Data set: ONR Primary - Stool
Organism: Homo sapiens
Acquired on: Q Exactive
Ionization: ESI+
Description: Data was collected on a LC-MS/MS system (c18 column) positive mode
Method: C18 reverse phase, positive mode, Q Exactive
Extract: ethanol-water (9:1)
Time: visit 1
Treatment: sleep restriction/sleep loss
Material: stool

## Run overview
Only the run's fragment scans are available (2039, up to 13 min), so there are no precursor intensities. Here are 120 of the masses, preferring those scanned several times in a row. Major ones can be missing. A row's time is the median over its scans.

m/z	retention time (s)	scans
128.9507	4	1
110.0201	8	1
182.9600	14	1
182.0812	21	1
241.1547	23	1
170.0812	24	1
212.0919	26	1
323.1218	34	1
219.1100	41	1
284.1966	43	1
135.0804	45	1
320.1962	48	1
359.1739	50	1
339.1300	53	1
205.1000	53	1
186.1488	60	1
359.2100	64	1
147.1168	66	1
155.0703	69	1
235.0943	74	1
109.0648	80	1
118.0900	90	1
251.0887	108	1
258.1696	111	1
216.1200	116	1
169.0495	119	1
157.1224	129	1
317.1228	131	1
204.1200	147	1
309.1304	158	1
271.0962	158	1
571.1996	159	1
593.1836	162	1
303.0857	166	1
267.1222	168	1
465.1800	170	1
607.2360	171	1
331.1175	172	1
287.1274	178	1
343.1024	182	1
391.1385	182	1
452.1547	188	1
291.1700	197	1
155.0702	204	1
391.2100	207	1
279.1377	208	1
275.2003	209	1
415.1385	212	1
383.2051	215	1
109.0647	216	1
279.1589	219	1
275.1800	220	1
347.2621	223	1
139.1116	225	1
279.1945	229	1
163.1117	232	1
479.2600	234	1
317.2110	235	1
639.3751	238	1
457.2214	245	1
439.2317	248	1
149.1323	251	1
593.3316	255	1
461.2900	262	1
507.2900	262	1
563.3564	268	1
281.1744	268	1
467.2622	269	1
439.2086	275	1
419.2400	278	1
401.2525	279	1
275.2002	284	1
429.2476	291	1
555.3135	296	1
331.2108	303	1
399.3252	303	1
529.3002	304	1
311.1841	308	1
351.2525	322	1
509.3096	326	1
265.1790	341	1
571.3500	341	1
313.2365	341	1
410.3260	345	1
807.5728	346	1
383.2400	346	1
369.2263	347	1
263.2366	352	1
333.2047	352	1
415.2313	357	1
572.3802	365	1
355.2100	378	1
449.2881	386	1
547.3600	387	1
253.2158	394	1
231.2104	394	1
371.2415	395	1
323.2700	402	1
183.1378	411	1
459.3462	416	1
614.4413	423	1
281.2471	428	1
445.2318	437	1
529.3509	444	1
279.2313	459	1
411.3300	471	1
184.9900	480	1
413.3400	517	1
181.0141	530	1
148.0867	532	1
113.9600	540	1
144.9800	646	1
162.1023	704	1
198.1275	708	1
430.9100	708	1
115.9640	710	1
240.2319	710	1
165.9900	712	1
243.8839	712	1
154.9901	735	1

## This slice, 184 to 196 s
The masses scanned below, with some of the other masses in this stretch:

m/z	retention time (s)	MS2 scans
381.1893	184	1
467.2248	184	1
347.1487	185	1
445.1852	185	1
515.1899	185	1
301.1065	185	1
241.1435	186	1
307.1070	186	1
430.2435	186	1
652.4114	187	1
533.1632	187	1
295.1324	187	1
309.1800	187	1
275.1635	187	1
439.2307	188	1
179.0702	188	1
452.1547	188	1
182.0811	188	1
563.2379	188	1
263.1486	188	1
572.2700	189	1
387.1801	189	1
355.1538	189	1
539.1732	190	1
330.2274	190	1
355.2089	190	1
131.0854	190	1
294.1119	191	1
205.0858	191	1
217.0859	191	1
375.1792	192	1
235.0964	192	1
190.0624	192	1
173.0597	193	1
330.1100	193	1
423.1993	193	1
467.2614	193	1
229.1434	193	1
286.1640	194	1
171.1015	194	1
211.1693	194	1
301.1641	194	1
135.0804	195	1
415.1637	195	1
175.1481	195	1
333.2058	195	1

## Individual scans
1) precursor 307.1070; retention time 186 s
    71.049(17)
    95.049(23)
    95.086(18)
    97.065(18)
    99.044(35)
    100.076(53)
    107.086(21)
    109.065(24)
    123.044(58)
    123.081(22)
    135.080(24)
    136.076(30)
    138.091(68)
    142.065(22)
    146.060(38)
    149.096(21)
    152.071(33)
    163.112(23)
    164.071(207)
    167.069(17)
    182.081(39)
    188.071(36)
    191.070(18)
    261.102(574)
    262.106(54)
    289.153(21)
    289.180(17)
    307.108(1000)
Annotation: Best ion formula, uncertain: C18H15N2O3+. (p = 0.60).
Peak assignments:
  95.049 = C6H7O+
  99.044 = C5H7O2+
  109.065 = C7H9O+
  123.044 = C7H7O2+
  136.076 = C8H10NO+
  146.060 = C9H8NO+
  152.071 = C8H10NO2+
  164.071 = C9H10NO2+
  188.071 = C11H10NO2+
  261.102 = C17H13N2O+ (loss of CH2O2)
  307.108 = C18H15N2O3+ precursor

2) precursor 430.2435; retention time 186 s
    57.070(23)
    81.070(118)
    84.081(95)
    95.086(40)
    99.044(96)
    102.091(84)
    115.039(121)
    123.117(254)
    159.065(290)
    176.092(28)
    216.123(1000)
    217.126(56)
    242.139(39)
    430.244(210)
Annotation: Likely COC(=O)CCC(=O)OCCN1C(C)(C)CC(OC(=O)CCC(=O)OC)CC1(C)C (C21H35NO8, [M+H]+). (p = 0.78). Class: Carboxylic acids and derivatives.
Peak assignments:
  81.070 = C6H9+
  84.081 = C5H10N+ tetrahydropyridinium (piperidine type)
  99.044 = C5H7O2+
  102.091 = C5H12NO+
  115.039 = C5H7O3+ (piece *C(=O)CCC(=O)OC)
  123.117 = C9H15+
  159.065 = C7H11O4+ (piece *CCOC(=O)CCC(=O)OC)
  216.123 = C10H18NO4+
  430.244 = C21H36NO8+ precursor
Chance of each structure for C21H35NO8 [M+H]+:
  COC(=O)CCC(=O)OCCN1C(C)(C)CC(OC(=O)CCC(=O)OC)CC1(C)C, p=78%
  none of these, p=22%

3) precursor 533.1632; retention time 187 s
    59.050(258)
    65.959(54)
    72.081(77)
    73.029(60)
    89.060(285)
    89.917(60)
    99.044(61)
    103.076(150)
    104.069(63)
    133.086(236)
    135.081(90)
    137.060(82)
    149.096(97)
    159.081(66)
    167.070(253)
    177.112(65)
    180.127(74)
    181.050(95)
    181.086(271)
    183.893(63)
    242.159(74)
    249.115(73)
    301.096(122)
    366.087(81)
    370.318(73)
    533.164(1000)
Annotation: Best ion formula, uncertain: C24H30NaO12+. A better scan would help confirm this. (p = 0.71).
Peak assignments:
  59.050 = C3H7O+
  73.029 = C3H5O2+
  89.060 = C4H9O2+
  99.044 = C5H7O2+
  103.076 = C5H11O2+
  137.060 = C8H9O2+
  159.081 = C11H11O+
  167.070 = C9H11O3+
  177.112 = C8H17O4+
  181.050 = C9H9O4+
  181.086 = C10H13O3+
  533.164 = C24H30NaO12+ precursor

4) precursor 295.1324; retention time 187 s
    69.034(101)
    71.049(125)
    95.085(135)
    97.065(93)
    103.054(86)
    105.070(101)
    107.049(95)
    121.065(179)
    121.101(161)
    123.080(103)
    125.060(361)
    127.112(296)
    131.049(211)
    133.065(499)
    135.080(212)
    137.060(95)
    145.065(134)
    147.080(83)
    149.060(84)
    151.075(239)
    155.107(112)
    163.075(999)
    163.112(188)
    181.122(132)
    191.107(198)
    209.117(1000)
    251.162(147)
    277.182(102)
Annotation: Best ion formula, uncertain: C19H19O3+. (p = 0.56).
Peak assignments:
  69.034 = C4H5O+
  71.049 = C4H7O+
  95.085 = C7H11+
  97.065 = C6H9O+
  103.054 = C8H7+
  105.070 = C8H9+
  107.049 = C7H7O+
  121.065 = C8H9O+
  125.060 = C7H9O2+
  131.049 = C9H7O+
  133.065 = C9H9O+
  137.060 = C8H9O2+
  145.065 = C10H9O+
  147.080 = C10H11O+
  149.060 = C9H9O2+
  151.075 = C9H11O2+
  163.075 = C10H11O2+
  163.112 = C11H15O+
  191.107 = C12H15O2+

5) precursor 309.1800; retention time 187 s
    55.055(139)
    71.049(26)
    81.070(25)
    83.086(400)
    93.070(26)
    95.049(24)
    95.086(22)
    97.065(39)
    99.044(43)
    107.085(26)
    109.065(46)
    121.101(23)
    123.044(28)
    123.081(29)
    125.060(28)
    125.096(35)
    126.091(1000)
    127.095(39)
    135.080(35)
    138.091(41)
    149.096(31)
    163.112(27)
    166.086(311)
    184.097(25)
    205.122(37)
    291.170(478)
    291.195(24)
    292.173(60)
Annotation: Best ion formula, uncertain: C16H25N2O4+. The call may need more than this one scan. (p = 0.62).
Peak assignments:
  55.055 = C4H7+
  83.086 = C6H11+
  99.044 = C5H7O2+
  109.065 = C7H9O+
  126.091 = C7H12NO+
  138.091 = C8H12NO+
  166.086 = C9H12NO2+
  291.170 = C16H23N2O3+ (loss of H2O)

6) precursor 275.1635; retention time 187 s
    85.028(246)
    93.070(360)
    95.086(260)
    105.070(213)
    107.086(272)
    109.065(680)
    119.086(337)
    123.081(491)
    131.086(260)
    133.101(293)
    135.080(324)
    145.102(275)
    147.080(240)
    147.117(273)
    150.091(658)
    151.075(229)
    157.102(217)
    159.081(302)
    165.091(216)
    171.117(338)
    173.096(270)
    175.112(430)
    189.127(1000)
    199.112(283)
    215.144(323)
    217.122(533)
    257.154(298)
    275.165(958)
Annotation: Ion formula C17H23O3+; adduct and structure open. (p = 1.00).
Peak assignments:
  85.028 = C4H5O2+
  93.070 = C7H9+
  95.086 = C7H11+
  105.070 = C8H9+
  107.086 = C8H11+
  109.065 = C7H9O+
  119.086 = C9H11+
  131.086 = C10H11+
  145.102 = C11H13+
  147.080 = C10H11O+
  147.117 = C11H15+
  151.075 = C9H11O2+
  157.102 = C12H13+
  159.081 = C11H11O+
  165.091 = C10H13O2+
  171.117 = C13H15+
  173.096 = C12H13O+
  175.112 = C12H15O+
  189.127 = C13H17O+ (loss of C4H6O2)
  199.112 = C14H15O+ (loss of C3H8O2)
  215.144 = C15H19O+ (loss of C2H4O2)
  217.122 = C14H17O2+ (loss of C3H6O)
  257.154 = C17H21O2+ (loss of H2O)
  275.165 = C17H23O3+ precursor

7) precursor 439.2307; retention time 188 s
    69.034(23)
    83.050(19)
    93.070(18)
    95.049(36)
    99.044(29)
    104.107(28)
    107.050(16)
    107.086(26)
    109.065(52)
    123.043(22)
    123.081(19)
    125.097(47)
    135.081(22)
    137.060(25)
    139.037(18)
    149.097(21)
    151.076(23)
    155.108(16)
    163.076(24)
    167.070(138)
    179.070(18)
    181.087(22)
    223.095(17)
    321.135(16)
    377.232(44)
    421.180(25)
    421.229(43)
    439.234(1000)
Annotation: By mass alone: 109.065 C7H9O+, 107.086 C8H11+, 107.050 C7H7O+, 104.107 C5H14NO+, 99.044 C5H7O2+, 95.049 C6H7O+, 93.070 C7H9+, 83.050 C5H7O+, 69.034 C4H5O+. Often a marker: 104.107 (choline); isomers are possible.

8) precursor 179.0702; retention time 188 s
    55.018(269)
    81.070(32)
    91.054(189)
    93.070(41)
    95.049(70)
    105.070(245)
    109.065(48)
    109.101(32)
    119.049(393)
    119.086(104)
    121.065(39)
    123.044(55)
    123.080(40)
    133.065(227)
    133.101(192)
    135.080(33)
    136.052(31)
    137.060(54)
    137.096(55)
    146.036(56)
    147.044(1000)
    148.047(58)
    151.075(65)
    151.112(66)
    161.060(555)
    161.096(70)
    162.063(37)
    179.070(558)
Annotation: Coniferyl aldehyde, C10H10O3, [M+H]+, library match (level 2). SMILES C(=CC=O)c1ccc(O)c(OC)c1. Class: Benzenoids > Phenols.
Peak assignments:
  55.018 = C3H3O+
  91.054 = C7H7+ benzyl/tropylium
  93.070 = C7H9+ (loss of C3H2O3)
  95.049 = C6H7O+ (loss of C4H4O2)
  105.070 = C8H9+ (loss of C2H2O3)
  109.065 = C7H9O+ (loss of C3H2O2)
  119.049 = C8H7O+ (loss of C2H4O2)
  121.065 = C8H9O+ (loss of C2H2O2)
  123.044 = C7H7O2+ (piece *c1ccc(O)c(OC)c1)
  133.065 = C9H9O+ (loss of CH2O2)
  137.060 = C8H9O2+ (loss of C2H2O)
  147.044 = C9H7O2+ coumaroyl acylium
  151.075 = C9H11O2+ (loss of CO)
  161.060 = C10H9O2+ (loss of H2O)
  179.070 = C10H11O3+ precursor

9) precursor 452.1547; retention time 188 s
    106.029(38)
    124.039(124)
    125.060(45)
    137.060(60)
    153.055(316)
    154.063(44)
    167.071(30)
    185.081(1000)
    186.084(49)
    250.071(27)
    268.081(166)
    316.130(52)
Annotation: C21H26NO10+; most likely C21H25NO10 as [M+H]+. No structure assigned. (p = 0.90).
Peak assignments:
  124.039 = C6H6NO2+
  125.060 = C7H9O2+
  137.060 = C8H9O2+
  153.055 = C8H9O3+
  185.081 = C9H13O4+
  268.081 = C12H14NO6+
Chance of each structure for C21H25NO10 [M+H]+:
  COc1cc(OC2OC(COC(=O)c3cccnc3)C(O)C(O)C2O)cc(OC)c1OC (in silico), p=22%
  none of these, p=78%

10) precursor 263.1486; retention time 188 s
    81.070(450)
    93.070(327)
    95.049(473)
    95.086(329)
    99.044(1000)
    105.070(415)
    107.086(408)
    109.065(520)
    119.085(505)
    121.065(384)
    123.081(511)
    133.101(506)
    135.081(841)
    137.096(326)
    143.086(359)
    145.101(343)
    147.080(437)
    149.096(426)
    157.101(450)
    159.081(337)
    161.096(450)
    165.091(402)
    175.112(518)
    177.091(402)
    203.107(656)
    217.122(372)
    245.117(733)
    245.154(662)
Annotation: Best ion formula, uncertain: C12H23O6+. The call may need more than this one scan. (p = 0.61).
Peak assignments:
  81.070 = C6H9+
  93.070 = C7H9+
  95.049 = C6H7O+
  95.086 = C7H11+
  99.044 = C5H7O2+
  105.070 = C8H9+
  107.086 = C8H11+
  109.065 = C7H9O+
  119.085 = C9H11+
  121.065 = C8H9O+
  137.096 = C9H13O+
  143.086 = C11H11+
  145.101 = C11H13+
  147.080 = C10H11O+
  159.081 = C11H11O+
  161.096 = C11H13O+
  165.091 = C10H13O2+
  177.091 = C11H13O2+

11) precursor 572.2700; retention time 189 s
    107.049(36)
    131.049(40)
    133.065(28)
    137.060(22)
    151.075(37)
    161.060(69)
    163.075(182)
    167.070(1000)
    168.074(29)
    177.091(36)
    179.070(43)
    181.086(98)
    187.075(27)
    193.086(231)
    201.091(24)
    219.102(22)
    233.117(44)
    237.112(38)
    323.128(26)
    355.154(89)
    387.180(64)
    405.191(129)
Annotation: Tentatively Ssioriside, COc1cc(CC(CO)C(COC2OCC(O)C(O)C2O)Cc2cc(OC)c(O)c(OC)c2)cc(OC)c1O or a related isomer (C27H38O12, [M+NH4]+). (p = 0.69). Class: Lignan glycosides.
Peak assignments:
  161.060 = C10H9O2+
  163.075 = C10H11O2+
  167.070 = C9H11O3+
  179.070 = C10H11O3+
  181.086 = C10H13O3+
  193.086 = C11H13O3+
  233.117 = C14H17O3+
  405.191 = C22H29O7+

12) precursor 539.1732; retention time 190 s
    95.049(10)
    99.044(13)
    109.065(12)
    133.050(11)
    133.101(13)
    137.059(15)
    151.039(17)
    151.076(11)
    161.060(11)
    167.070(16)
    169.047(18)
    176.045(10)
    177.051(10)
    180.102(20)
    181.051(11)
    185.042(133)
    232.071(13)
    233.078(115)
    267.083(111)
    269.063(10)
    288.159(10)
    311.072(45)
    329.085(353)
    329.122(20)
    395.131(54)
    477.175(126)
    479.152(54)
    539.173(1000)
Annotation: C23H32NaO13+; most likely C23H32O13 as [M+Na]+. No structure assigned. (p = 0.98). Class: Saccharolipids.
Peak assignments:
  137.059 = C8H9O2+
  151.039 = C8H7O3+
  167.070 = C9H11O3+
  169.047 = C6H10NaO4+
  185.042 = C6H10NaO5+
  233.078 = C11H14NaO4+
  267.083 = C11H16NaO6+
  329.085 = C12H18NaO9+
  329.122 = C15H21O8+
  395.131 = C17H24NaO9+
  477.175 = C22H30NaO10+ (loss of CH2O3)
  479.152 = C21H28NaO11+ (loss of C2H4O2)
  539.173 = C23H32NaO13+ precursor
Chance of each structure for C23H32O13 [M+Na]+:
  COc1cc(C=CCO)cc(OC)c1OC1OC(COC(=O)CC(C)(O)CC(=O)O)C(O)C(O)C1O, p=44%
  COC(=O)CCc1ccc(OC)cc1OC1OC(COC(=O)CC(C)(O)CC(=O)O)C(O)C(O)C1O, p=5%
  none of these, p=51%

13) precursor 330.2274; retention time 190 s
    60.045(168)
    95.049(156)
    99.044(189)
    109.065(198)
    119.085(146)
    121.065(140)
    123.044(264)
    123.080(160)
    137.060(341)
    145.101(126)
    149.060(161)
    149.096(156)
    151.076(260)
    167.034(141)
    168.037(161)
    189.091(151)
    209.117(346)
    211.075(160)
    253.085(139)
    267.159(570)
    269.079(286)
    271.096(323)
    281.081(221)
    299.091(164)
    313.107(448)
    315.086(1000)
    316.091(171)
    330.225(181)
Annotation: Best ion formula, uncertain: C17H32NO5+. A better scan would help confirm this.

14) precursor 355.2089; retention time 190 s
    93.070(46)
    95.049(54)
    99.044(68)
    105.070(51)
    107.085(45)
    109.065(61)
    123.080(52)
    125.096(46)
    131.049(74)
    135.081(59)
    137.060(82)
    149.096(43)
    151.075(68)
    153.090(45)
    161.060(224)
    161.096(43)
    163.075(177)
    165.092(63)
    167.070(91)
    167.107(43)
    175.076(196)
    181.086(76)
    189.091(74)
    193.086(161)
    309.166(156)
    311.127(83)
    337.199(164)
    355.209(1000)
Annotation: Likely calcium adduct ion: CaC17H35N2OS+. (p = 0.51)

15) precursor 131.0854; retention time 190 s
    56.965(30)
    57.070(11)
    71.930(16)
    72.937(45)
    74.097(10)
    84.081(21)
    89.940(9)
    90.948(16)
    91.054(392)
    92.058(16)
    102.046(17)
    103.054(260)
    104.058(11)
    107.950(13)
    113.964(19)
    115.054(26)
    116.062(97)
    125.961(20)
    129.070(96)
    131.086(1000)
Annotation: Ion formula C10H11+; adduct and structure open. (p = 0.94).
Peak assignments:
  91.054 = C7H7+ (loss of C3H4)
  103.054 = C8H7+ (loss of C2H4)
  115.054 = C9H7+ (loss of CH4)
  116.062 = C9H8+•
  131.086 = C10H11+ precursor

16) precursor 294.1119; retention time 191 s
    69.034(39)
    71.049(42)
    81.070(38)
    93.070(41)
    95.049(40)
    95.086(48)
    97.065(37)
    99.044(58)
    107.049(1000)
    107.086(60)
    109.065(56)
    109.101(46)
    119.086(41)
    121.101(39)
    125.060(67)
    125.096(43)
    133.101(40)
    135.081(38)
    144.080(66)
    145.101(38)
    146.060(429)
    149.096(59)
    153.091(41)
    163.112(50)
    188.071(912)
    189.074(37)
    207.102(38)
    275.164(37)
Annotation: Best ion formula, uncertain: C18H16NO3+. (p = 0.57).
Peak assignments:
  71.049 = C4H7O+
  93.070 = C7H9+
  95.049 = C6H7O+
  99.044 = C5H7O2+
  107.049 = C7H7O+
  107.086 = C8H11+
  109.065 = C7H9O+
  119.086 = C9H11+
  125.060 = C7H9O2+
  144.080 = C10H10N+
  146.060 = C9H8NO+
  188.071 = C11H10NO2+

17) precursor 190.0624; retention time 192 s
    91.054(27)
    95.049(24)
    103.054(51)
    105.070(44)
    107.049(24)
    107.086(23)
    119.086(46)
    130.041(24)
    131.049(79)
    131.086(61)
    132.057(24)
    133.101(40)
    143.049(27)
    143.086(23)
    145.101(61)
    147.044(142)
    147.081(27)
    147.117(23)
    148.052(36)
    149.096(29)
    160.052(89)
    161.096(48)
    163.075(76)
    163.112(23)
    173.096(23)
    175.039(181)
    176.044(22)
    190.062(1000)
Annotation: Likely calcium adduct ion: CaC5H14N2O3+. (p = 0.51)

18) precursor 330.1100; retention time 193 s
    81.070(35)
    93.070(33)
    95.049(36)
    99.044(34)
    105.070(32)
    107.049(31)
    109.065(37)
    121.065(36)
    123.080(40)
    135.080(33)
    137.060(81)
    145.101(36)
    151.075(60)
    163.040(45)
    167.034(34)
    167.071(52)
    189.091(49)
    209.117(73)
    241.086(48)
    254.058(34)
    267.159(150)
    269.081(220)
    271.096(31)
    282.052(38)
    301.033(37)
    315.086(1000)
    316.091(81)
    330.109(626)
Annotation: Likely metal adduct ion. (p = 0.59)

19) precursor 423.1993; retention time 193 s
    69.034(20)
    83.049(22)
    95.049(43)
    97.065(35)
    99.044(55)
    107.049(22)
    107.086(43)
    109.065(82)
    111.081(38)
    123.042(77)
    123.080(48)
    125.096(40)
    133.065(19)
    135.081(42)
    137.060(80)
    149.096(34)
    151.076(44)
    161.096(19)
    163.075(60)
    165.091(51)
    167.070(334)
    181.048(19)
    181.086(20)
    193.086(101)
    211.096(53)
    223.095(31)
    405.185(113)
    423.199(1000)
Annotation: By mass alone: 111.081 C7H11O+, 109.065 C7H9O+, 107.086 C8H11+, 107.049 C7H7O+, 99.044 C5H7O2+, 97.065 C6H9O+, 95.049 C6H7O+, 83.049 C5H7O+, 69.034 C4H5O+.

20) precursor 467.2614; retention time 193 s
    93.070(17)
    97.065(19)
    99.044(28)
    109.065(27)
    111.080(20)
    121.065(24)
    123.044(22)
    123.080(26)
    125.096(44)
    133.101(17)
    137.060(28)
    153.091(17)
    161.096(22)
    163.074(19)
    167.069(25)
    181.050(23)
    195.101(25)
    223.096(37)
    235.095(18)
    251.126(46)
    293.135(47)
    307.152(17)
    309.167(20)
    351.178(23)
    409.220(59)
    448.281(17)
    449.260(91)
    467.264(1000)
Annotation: Best ion formula, uncertain: C23H40NaO8+. A better scan would help confirm this. (p = 0.86).
Peak assignments:
  93.070 = C7H9+
  97.065 = C6H9O+
  99.044 = C5H7O2+
  109.065 = C7H9O+
  111.080 = C7H11O+
  121.065 = C8H9O+
  123.044 = C7H7O2+
  137.060 = C8H9O2+
  153.091 = C9H13O2+
  161.096 = C11H13O+
  163.074 = C10H11O2+
  167.069 = C9H11O3+
  181.050 = C9H9O4+
  195.101 = C11H15O3+
  223.096 = C12H15O4+
  235.095 = C11H16NaO4+
  251.126 = C12H20NaO4+
  293.135 = C14H22NaO5+
  307.152 = C15H24NaO5+
  309.167 = C15H26NaO5+
  351.178 = C17H28NaO6+
  409.220 = C20H34NaO7+ (loss of C3H6O)
  467.264 = C23H40NaO8+ precursor

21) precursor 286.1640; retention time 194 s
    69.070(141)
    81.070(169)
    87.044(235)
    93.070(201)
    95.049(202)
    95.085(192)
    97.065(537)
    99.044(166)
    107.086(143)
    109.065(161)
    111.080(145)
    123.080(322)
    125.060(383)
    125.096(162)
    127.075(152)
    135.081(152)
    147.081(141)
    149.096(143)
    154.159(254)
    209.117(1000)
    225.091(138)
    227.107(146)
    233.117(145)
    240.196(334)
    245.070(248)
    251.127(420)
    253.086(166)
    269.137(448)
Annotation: Best ion formula, uncertain: C14H24NO5+. (p = 0.81).
Peak assignments:
  69.070 = C5H9+
  81.070 = C6H9+
  87.044 = C4H7O2+
  93.070 = C7H9+
  95.049 = C6H7O+
  95.085 = C7H11+
  97.065 = C6H9O+
  99.044 = C5H7O2+
  107.086 = C8H11+
  109.065 = C7H9O+
  111.080 = C7H11O+
  125.060 = C7H9O2+
  127.075 = C7H11O2+
  147.081 = C10H11O+
  154.159 = C10H20N+
  209.117 = C12H17O3+ (loss of C2H7NO2)
  233.117 = C14H17O3+ (loss of 2 H2O + NH3)
  251.127 = C14H19O4+ (loss of H2O + NH3)
  269.137 = C14H21O5+ (loss of NH3)

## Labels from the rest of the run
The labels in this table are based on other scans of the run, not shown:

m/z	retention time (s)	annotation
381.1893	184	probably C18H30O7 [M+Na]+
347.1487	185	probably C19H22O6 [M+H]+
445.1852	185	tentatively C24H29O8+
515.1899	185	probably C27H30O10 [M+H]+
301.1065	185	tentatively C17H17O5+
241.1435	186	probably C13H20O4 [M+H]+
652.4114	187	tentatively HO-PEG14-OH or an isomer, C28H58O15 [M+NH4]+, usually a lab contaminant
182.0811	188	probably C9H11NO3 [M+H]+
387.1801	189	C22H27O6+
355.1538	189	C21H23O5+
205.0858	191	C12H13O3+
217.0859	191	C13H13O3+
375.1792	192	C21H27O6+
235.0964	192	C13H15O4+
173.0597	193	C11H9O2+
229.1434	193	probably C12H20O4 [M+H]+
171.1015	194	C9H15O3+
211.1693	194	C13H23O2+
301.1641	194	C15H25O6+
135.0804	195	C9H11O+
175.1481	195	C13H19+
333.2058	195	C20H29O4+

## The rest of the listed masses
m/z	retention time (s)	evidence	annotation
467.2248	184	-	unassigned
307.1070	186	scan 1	tentatively C18H15N2O3+
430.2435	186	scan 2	likely COC(=O)CCC(=O)OCCN1C(C)(C)CC(OC(=O)CCC(=O)OC)CC1(C)C, C21H35NO8 [M+H]+, usually a lab contaminant
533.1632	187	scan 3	tentatively C24H30NaO12+
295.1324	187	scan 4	tentatively C19H19O3+
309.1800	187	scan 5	tentatively C16H25N2O4+
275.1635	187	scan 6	C17H23O3+
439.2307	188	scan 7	unassigned
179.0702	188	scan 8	putatively Coniferyl aldehyde, C10H10O3 [M+H]+
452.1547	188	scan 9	probably C21H25NO10 [M+H]+
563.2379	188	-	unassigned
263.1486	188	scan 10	tentatively C12H23O6+
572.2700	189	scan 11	tentatively Ssioriside or an isomer, C27H38O12 [M+NH4]+
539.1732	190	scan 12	probably C23H32O13 [M+Na]+
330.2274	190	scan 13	tentatively C17H32NO5+
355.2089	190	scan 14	probably a calcium adduct ion
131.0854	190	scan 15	C10H11+
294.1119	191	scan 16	tentatively C18H16NO3+
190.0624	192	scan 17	probably a calcium adduct ion
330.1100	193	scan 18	probably a metal adduct ion
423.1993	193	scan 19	unassigned
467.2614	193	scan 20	tentatively C23H40NaO8+
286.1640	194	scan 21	tentatively C14H24NO5+
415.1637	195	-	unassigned